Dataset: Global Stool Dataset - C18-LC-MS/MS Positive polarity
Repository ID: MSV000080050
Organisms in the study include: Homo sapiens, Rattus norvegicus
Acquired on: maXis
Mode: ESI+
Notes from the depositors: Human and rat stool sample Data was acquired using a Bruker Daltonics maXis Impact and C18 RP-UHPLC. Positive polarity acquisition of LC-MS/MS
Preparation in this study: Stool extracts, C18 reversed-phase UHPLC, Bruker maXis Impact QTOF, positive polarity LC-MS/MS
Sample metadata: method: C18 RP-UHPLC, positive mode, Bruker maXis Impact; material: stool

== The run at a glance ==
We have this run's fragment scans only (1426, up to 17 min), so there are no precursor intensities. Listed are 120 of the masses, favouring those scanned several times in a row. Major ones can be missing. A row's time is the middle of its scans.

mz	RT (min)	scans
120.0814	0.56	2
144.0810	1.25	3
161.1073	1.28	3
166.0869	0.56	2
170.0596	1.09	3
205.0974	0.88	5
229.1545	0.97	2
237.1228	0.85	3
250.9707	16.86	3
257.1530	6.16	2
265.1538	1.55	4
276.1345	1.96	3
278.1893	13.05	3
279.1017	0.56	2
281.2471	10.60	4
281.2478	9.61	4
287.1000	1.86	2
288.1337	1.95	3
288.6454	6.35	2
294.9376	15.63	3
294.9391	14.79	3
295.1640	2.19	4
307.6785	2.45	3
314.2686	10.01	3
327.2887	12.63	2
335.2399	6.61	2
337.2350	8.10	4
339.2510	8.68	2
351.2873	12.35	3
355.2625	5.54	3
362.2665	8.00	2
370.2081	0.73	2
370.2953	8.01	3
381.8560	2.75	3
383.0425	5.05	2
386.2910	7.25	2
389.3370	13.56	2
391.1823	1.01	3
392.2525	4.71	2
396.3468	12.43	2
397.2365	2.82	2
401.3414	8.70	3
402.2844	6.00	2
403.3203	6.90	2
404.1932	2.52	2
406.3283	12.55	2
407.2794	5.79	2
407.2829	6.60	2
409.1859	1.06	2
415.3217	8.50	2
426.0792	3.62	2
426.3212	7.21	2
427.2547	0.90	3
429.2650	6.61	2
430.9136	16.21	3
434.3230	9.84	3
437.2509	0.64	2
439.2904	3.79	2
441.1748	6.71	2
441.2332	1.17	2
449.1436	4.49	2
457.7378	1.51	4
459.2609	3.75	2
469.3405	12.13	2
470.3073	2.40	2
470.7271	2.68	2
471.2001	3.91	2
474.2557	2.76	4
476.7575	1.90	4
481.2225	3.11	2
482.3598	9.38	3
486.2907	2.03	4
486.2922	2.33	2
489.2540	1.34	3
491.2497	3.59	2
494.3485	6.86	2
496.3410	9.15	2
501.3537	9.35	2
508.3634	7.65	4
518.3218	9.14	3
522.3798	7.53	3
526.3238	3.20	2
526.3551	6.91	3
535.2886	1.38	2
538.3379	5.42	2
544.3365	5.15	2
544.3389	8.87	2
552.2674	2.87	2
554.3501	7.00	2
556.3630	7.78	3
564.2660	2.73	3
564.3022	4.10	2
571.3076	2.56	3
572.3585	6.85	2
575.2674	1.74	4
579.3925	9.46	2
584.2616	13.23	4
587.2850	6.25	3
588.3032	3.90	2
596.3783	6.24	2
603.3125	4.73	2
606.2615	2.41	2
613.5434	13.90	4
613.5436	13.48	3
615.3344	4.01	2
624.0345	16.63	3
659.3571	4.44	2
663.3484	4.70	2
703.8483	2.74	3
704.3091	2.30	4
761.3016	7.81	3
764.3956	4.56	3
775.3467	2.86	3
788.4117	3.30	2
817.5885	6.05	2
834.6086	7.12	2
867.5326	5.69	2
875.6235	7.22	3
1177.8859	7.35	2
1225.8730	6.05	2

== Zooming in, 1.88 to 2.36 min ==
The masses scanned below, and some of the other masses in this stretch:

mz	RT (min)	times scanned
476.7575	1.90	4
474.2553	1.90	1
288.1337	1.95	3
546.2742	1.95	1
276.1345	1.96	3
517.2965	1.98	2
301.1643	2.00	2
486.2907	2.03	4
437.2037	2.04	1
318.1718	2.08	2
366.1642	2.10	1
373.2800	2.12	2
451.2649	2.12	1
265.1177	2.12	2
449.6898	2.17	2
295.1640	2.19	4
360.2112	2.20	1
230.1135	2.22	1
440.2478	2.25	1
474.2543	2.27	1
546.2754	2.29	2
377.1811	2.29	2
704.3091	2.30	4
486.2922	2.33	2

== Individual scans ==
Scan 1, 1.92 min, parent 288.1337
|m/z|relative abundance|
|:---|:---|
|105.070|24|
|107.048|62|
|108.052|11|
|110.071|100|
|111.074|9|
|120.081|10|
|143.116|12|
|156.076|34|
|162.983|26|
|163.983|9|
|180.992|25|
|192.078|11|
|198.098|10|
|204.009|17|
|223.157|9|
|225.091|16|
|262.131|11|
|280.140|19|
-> Ion formula probably C15H18N3O3+. Confidence 0.64.
Fragment ions:
105.070 C8H9+
110.071 C5H8N3+
120.081 C8H10N+
156.076 C6H10N3O2+
198.098 C9H14N2O3+•
262.131 C14H18N2O3+•

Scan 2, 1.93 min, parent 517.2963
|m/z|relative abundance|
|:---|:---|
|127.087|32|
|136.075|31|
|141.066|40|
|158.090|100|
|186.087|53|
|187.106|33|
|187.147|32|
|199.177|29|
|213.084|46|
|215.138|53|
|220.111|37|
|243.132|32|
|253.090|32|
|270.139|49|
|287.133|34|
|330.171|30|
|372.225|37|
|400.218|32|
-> Low-mass fragments fit 127.087 C6H11N2O+. No formula scored well. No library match.

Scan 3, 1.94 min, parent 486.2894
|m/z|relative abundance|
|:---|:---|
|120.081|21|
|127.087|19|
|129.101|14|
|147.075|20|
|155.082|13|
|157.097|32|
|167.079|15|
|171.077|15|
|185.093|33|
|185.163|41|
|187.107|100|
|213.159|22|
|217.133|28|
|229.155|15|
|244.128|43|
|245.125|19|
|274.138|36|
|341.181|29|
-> Low-mass fragments fit 147.075 C5H11N2O3+, 120.081 C8H10N+. No formula scored well. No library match.

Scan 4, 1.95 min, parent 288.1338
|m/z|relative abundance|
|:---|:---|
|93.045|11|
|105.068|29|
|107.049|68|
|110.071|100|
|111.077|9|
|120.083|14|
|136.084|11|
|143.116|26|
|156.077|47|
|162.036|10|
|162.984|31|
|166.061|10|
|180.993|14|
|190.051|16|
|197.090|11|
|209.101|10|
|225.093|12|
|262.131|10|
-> Ion formula probably C15H18N3O3+. Confidence 0.88.
Fragment ions:
93.045 C5H5N2+
107.049 C7H7O+
110.071 C5H8N3+
156.077 C6H10N3O2+
166.061 C7H8N3O2+
190.051 C10H8NO3+ (C5H10N2 lost)
262.131 C14H18N2O3+•

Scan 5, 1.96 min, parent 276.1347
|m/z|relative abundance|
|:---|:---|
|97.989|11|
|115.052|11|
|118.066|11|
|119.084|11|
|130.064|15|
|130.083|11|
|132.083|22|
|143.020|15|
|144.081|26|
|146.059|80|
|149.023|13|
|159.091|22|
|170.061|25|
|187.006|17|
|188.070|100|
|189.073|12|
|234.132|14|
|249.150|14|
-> Likely formula C14H17N3O3 ([M+H]+, ion C14H18N3O3+). Confidence 0.76.
Fragment ions:
119.084 C9H11+
130.064 C9H8N+
144.081 C10H10N+
146.059 C9H8NO+
149.023 C8H5O3+
159.091 C10H11N2+
170.061 C11H8NO+
188.070 C11H10NO2+ (C3H8N2O lost)

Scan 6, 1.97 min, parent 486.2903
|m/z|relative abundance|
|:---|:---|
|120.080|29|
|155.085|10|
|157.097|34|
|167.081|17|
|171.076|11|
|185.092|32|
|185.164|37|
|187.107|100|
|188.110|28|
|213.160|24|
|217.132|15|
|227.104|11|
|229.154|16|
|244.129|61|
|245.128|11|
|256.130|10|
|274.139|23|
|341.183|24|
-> Likely formula C22H39N5O7 ([M+H]+, ion C22H40N5O7+). This scan alone may not settle the call. Confidence 0.74.
Fragment ions:
120.080 C8H10N+
155.085 C12H11+
157.097 C7H13N2O2+
167.081 C8H11N2O2+
171.076 C7H11N2O3+
185.092 C8H13N2O3+
185.164 C10H21N2O+
187.107 C8H15N2O3+
213.160 C11H21N2O2+
227.104 C10H15N2O4+
229.154 C11H21N2O3+
244.129 C10H18N3O4+
245.128 C14H17N2O2+
274.139 C11H20N3O5+
Possible structures for C22H39N5O7 [M+H]+ (probability):
25% CC(C)CC(NC(=O)C(N)C(C)C)C(=O)NC(CO)C(=O)N1CCCC1C(=O)NC(C)C(=O)O
4% CCC(C)C(NC(=O)C(N)C(C)C)C(=O)NC(CO)C(=O)N1CCCC1C(=O)NC(C)C(=O)O (in silico)
71% not listed

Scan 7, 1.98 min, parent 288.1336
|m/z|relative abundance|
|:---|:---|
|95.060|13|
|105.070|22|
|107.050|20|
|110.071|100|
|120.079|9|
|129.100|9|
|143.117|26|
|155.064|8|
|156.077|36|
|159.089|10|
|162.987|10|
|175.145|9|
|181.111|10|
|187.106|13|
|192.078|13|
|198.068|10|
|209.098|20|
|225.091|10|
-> Ion formula probably C15H18N3O3+. Confidence 0.73.
Fragment ions:
95.060 C5H7N2+
105.070 C8H9+
107.050 C7H7O+
110.071 C5H8N3+
156.077 C6H10N3O2+
192.078 C11H12O3+•

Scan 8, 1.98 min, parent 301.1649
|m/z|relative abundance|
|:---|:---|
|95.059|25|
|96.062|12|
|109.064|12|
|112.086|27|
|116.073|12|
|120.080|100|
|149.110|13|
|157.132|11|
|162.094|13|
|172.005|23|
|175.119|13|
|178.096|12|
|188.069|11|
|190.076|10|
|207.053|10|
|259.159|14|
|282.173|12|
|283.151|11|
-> Low-mass fragments fit 120.080 C8H10N+. Formula candidates: C16H21N4O2+, score 0.12. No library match.

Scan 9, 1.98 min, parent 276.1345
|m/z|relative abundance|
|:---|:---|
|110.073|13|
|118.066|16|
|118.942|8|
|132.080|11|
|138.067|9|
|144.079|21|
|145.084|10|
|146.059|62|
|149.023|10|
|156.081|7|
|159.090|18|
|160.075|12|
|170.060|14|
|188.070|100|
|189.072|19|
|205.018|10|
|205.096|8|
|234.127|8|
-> [M+H]+ of C14H17N3O3; a weak lead is Alanyl-tryptophan, CC(N)C(=O)NC(Cc1c[nH]c2ccccc12)C(=O)O or something close to it. Confidence 0.66.
Fragment ions:
132.080 C9H10N+
144.079 C10H10N+
146.059 C9H8NO+
149.023 C8H5O3+
156.081 C11H10N+
160.075 C10H10NO+
170.060 C11H8NO+
188.070 C11H10NO2+ (C3H8N2O lost)
205.096 C11H13N2O2+ (C3H5NO lost)

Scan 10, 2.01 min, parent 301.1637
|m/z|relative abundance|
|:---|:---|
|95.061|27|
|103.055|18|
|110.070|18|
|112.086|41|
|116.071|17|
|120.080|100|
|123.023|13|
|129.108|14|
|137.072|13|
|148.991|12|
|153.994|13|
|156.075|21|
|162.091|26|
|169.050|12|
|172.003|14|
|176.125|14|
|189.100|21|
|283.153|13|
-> Neutral losses: H2O to 283.153. Low-mass fragments fit 120.080 C8H10N+, 116.071 C5H10NO2+, 112.086 C5H10N3+, 103.055 C8H7+, 95.061 C5H7N2+. No formula scored well. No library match.

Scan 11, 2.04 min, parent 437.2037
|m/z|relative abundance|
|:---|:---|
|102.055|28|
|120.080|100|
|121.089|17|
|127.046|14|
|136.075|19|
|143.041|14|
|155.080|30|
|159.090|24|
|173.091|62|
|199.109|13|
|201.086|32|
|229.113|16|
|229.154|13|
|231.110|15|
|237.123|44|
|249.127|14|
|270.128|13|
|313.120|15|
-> Ion formula probably C20H29N4O7+. Confidence 0.56.
Fragment ions:
102.055 C4H8NO2+
120.080 C8H10N+
121.089 C8H11N+•
136.075 C8H10NO+
155.080 C7H11N2O2+
173.091 C7H13N2O3+
199.109 C9H15N2O3+
201.086 C8H13N2O4+
229.113 C5H17N4O6+
229.154 C11H21N2O3+
237.123 C12H17N2O3+
249.127 C18H17O+
270.128 C8H20N3O7+

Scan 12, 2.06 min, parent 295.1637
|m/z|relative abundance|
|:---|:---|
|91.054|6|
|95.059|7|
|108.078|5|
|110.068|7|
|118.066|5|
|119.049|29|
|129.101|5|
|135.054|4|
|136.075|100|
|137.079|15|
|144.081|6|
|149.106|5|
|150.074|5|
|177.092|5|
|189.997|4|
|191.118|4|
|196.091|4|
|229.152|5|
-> [M+H]+ of C15H22N2O4; a weak lead is H-Tyr-Leu-OH, CC(C)CC(NC(=O)C(N)Cc1ccc(O)cc1)C(=O)O or something close to it. Confidence 0.66. Class: Carboxylic acids and derivatives.
Fragment ions:
91.054 C7H7+
118.066 C8H8N+
119.049 C8H7O+
129.101 C6H13N2O+
135.054 C7H7N2O+
136.075 C8H10NO+
144.081 C10H10N+
149.106 C9H13N2+
177.092 C11H13O2+
191.118 C11H15N2O+

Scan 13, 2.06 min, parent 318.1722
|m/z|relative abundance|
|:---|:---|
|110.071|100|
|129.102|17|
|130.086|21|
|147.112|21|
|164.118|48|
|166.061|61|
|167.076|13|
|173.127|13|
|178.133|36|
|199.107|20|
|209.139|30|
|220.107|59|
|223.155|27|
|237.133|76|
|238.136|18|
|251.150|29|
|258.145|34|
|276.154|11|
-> Low-mass fragments fit 110.071 C5H8N3+. No formula scored well. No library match.

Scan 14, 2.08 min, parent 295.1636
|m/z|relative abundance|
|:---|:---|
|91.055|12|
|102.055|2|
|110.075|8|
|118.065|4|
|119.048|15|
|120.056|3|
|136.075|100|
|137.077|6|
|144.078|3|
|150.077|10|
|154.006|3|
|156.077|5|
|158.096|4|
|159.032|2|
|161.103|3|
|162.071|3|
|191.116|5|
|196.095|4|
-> [M+H]+ of C15H22N2O4; probably H-Tyr-Leu-OH, CC(C)CC(NC(=O)C(N)Cc1ccc(O)cc1)C(=O)O or a near isomer. Confidence 0.89.
Fragment ions:
91.055 C7H7+
119.048 C8H7O+
136.075 C8H10NO+
Possible structures for C15H22N2O4 [M+H]+ (probability):
38% H-Tyr-Leu-OH, CC(C)CC(NC(=O)C(N)Cc1ccc(O)cc1)C(=O)O
9% H-Tyr-Ile-OH, CCC(C)C(NC(=O)C(N)Cc1ccc(O)cc1)C(=O)O
53% not listed

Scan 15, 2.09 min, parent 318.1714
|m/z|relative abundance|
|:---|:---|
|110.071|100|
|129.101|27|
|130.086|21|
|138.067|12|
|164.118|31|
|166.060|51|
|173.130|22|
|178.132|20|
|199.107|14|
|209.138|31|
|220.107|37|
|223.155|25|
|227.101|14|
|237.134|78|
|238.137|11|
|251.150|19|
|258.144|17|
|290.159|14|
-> Low-mass fragments fit 110.071 C5H8N3+. No formula scored well. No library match.

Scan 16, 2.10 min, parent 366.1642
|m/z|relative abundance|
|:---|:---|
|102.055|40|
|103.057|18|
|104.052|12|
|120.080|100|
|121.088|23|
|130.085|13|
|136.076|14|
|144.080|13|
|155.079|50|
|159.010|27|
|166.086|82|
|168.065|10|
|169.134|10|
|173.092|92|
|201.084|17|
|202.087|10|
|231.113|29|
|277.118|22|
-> [M+H]+ of C17H23N3O6; a weak lead is Glu-Ala-Phe, CC(NC(=O)C(N)CCC(=O)O)C(=O)NC(Cc1ccccc1)C(=O)O or something close to it. Confidence 0.52.
Fragment ions:
102.055 C4H8NO2+
120.080 C8H10N+
121.088 C8H11N+•
130.085 C6H12NO2+
136.076 C8H10NO+
144.080 C10H10N+
166.086 C9H12NO2+
168.065 C8H10NO3+
169.134 C9H17N2O+
173.092 C7H13N2O3+
202.087 C12H12NO2+
231.113 C13H15N2O2+
277.118 C14H17N2O4+ (C3H7NO2 lost)
Possible structures for C17H23N3O6 [M+H]+ (probability):
18% Glu-Ala-Phe, CC(NC(=O)C(N)CCC(=O)O)C(=O)NC(Cc1ccccc1)C(=O)O
9% Ala-Glu-Phe, CC(N)C(=O)NC(CCC(=O)O)C(=O)NC(Cc1ccccc1)C(=O)O
73% not listed

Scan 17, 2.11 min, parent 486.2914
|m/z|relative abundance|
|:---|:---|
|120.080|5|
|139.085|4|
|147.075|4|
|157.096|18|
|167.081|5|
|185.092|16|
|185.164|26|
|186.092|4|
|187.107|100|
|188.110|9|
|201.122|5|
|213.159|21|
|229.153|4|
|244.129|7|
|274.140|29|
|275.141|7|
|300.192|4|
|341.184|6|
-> Likely formula C22H39N5O7 ([M+H]+, ion C22H40N5O7+). Confidence 0.97.
Fragment ions:
120.080 C8H10N+
139.085 C7H11N2O+
157.096 C7H13N2O2+
167.081 C8H11N2O2+
185.092 C8H13N2O3+
185.164 C10H21N2O+
187.107 C8H15N2O3+
201.122 C9H17N2O3+
213.159 C11H21N2O2+
229.153 C11H21N2O3+
244.129 C10H18N3O4+
274.140 C11H20N3O5+
300.192 C14H26N3O4+
341.184 C20H25N2O3+

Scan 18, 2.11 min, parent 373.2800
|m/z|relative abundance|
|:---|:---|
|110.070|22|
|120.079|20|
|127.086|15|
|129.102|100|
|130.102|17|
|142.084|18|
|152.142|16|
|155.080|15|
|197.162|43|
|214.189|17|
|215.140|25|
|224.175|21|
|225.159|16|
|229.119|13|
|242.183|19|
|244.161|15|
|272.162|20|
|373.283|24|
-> Likely formula C18H36N4O4 ([M+H]+, ion C18H37N4O4+). This scan alone may not settle the call. Confidence 0.87.
Fragment ions:
110.070 C5H8N3+
127.086 C6H11N2O+
129.102 C6H13N2O+
155.080 C7H11N2O2+
215.140 C10H19N2O3+
224.175 C12H22N3O+
225.159 C12H21N2O2+
229.119 C10H17N2O4+
272.162 C12H22N3O4+
373.283 C18H37N4O4+ (precursor)
Possible structures for C18H36N4O4 [M+H]+ (probability):
19% Lys-Leu-Leu, CC(C)CC(NC(=O)C(CC(C)C)NC(=O)C(N)CCCCN)C(=O)O
7% Lys-Ile-Leu, CCC(C)C(NC(=O)C(N)CCCCN)C(=O)NC(CC(C)C)C(=O)O
3% Lys-Leu-Ile, CCC(C)C(NC(=O)C(CC(C)C)NC(=O)C(N)CCCCN)C(=O)O
71% not listed

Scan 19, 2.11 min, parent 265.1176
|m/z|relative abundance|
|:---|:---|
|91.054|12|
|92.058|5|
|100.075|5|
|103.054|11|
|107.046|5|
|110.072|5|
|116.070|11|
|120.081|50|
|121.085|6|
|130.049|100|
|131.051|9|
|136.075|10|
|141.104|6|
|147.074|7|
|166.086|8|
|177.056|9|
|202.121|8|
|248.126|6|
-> Tentatively Phenylacetylglutamine, NC(=O)CCC(NC(=O)Cc1ccccc1)C(=O)O (C13H16N2O4, [M+H]+). Confidence 0.57.
Fragment ions:
91.054 C7H7+
100.075 C5H10NO+
103.054 C8H7+
107.046 C2H7N2O3+
116.070 C5H10NO2+
120.081 C8H10N+
130.049 C5H8NO3+
136.075 C8H10NO+
166.086 C9H12NO2+ (C4H5NO2 lost)
Possible structures for C13H16N2O4 [M+H]+ (probability):
57% Phenylacetylglutamine, NC(=O)CCC(NC(=O)Cc1ccccc1)C(=O)O
43% not listed

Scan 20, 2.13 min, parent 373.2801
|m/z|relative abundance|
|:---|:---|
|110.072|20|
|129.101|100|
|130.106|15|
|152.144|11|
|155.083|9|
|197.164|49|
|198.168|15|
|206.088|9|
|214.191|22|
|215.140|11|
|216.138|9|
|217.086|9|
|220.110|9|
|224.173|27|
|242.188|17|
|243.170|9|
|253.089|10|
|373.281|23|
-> Ion formula C18H37N4O4+; adduct and structure open. Confidence 0.95.
Fragment ions:
110.072 C5H8N3+
129.101 C6H13N2O+
197.164 C11H21N2O+
214.191 C11H24N3O+
215.140 C10H19N2O3+
243.170 C12H23N2O3+
373.281 C18H37N4O4+ (precursor)
Possible structures for C18H36N4O4 [M+H]+ (probability):
15% Lys-Leu-Leu, CC(C)CC(NC(=O)C(CC(C)C)NC(=O)C(N)CCCCN)C(=O)O
15% Lys-Leu-Ile, CCC(C)C(NC(=O)C(CC(C)C)NC(=O)C(N)CCCCN)C(=O)O
8% Lys-Ile-Ile, CCC(C)C(NC(=O)C(NC(=O)C(N)CCCCN)C(C)CC)C(=O)O
7% Leu-Lys-Leu, CC(C)CC(N)C(=O)NC(CCCCN)C(=O)NC(CC(C)C)C(=O)O
7% Lys-Ile-Leu, CCC(C)C(NC(=O)C(N)CCCCN)C(=O)NC(CC(C)C)C(=O)O
48% not listed

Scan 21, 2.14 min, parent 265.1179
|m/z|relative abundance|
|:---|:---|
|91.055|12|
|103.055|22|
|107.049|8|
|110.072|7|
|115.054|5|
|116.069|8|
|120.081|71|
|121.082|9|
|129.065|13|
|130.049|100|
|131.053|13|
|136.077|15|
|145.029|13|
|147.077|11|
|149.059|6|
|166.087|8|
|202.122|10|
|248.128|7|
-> Tentatively Phenylacetylglutamine, NC(=O)CCC(NC(=O)Cc1ccccc1)C(=O)O (C13H16N2O4, [M+H]+). Confidence 0.57.
Fragment ions:
91.055 C7H7+
103.055 C8H7+
107.049 C7H7O+
115.054 C9H7+
116.069 C5H10NO2+
120.081 C8H10N+
129.065 C5H9N2O2+
130.049 C5H8NO3+
145.029 C9H5O2+
147.077 C5H11N2O3+
149.059 C9H9O2+
166.087 C9H12NO2+ (C4H5NO2 lost)
Possible structures for C13H16N2O4 [M+H]+ (probability):
57% Phenylacetylglutamine, NC(=O)CCC(NC(=O)Cc1ccccc1)C(=O)O
43% not listed

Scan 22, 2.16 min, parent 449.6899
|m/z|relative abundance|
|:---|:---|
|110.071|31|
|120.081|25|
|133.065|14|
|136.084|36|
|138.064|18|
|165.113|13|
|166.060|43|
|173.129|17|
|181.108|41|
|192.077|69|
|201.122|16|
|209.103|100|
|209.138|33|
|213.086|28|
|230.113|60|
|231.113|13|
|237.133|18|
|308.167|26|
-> Low-mass fragments fit 120.081 C8H10N+. No formula scored well. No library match.

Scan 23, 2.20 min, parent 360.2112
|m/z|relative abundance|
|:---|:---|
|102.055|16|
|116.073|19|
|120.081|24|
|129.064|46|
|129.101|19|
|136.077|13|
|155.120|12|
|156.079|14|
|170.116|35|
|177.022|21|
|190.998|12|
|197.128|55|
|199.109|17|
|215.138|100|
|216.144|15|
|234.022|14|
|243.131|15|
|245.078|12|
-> Likely formula C16H29N3O6 ([M+H]+, ion C16H30N3O6+). This scan alone may not settle the call. Confidence 0.84.
Fragment ions:
102.055 C4H8NO2+
120.081 C8H10N+
129.101 C6H13N2O+
197.128 C10H17N2O2+
199.109 C9H15N2O3+
215.138 C10H19N2O3+

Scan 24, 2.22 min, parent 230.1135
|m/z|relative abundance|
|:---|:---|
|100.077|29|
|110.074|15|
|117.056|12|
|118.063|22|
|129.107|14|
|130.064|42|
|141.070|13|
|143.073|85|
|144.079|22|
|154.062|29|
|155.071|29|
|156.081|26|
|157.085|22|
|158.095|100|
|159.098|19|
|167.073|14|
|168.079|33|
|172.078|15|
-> Ion formula probably C9H16N3O4+. The call may need more than this one scan. Much of the strong signal is not assigned to this ion.

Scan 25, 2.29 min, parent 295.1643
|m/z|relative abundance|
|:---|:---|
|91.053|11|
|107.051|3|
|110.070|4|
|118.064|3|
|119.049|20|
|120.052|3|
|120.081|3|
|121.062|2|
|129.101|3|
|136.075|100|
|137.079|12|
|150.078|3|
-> [M+H]+ of C15H22N2O4. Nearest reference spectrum H-Tyr-Leu-OH, CC(C)CC(NC(=O)C(N)Cc1ccc(O)cc1)C(=O)O; the fit is partial, so an isomer is as likely. The spectrum does not separate it from H-Tyr-Ile-OH (CCC(C)C(NC(=O)C(N)Cc1ccc(O)cc1)C(=O)O).
Fragment ions:
91.053 C7H7+
119.049 C8H7O+
121.062 C3H9N2O3+
136.075 C8H10NO+

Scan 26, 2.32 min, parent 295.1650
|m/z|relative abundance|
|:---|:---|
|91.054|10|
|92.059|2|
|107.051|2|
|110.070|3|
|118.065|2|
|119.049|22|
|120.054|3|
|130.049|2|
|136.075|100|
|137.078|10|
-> H-Tyr-Leu-OH, C15H22N2O4, [M+H]+, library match (level 2). SMILES CC(C)CC(NC(=O)C(N)Cc1ccc(O)cc1)C(=O)O The spectrum does not separate it from H-Tyr-Ile-OH (CCC(C)C(NC(=O)C(N)Cc1ccc(O)cc1)C(=O)O).
Fragment ions:
91.054 C7H7+
119.049 C8H7O+
136.075 C8H10NO+

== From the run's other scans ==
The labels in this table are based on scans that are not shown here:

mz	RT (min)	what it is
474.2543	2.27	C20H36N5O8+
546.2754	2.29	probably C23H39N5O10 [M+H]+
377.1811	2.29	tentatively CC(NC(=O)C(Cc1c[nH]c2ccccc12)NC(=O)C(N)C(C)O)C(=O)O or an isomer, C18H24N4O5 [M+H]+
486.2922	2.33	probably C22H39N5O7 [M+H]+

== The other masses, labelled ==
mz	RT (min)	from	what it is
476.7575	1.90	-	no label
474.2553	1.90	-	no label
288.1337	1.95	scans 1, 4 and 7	tentatively C15H18N3O3+
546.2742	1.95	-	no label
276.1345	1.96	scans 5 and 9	tentatively Alanyl-tryptophan or an isomer, C14H17N3O3 [M+H]+
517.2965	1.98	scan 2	no label
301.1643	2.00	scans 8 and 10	no label
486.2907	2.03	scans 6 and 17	probably C22H39N5O7 [M+H]+
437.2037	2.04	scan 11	tentatively C20H29N4O7+
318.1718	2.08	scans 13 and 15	no label
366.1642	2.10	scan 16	tentatively Glu-Ala-Phe or an isomer, C17H23N3O6 [M+H]+
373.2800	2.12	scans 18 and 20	probably C18H36N4O4 [M+H]+
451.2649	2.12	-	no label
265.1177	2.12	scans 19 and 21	tentatively Phenylacetylglutamine, C13H16N2O4 [M+H]+
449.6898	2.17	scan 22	no label
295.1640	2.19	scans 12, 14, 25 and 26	likely H-Tyr-Leu-OH or an isomer, C15H22N2O4 [M+H]+
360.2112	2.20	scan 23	probably C16H29N3O6 [M+H]+
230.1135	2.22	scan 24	tentatively C9H16N3O4+ (the spectrum may be mixed)
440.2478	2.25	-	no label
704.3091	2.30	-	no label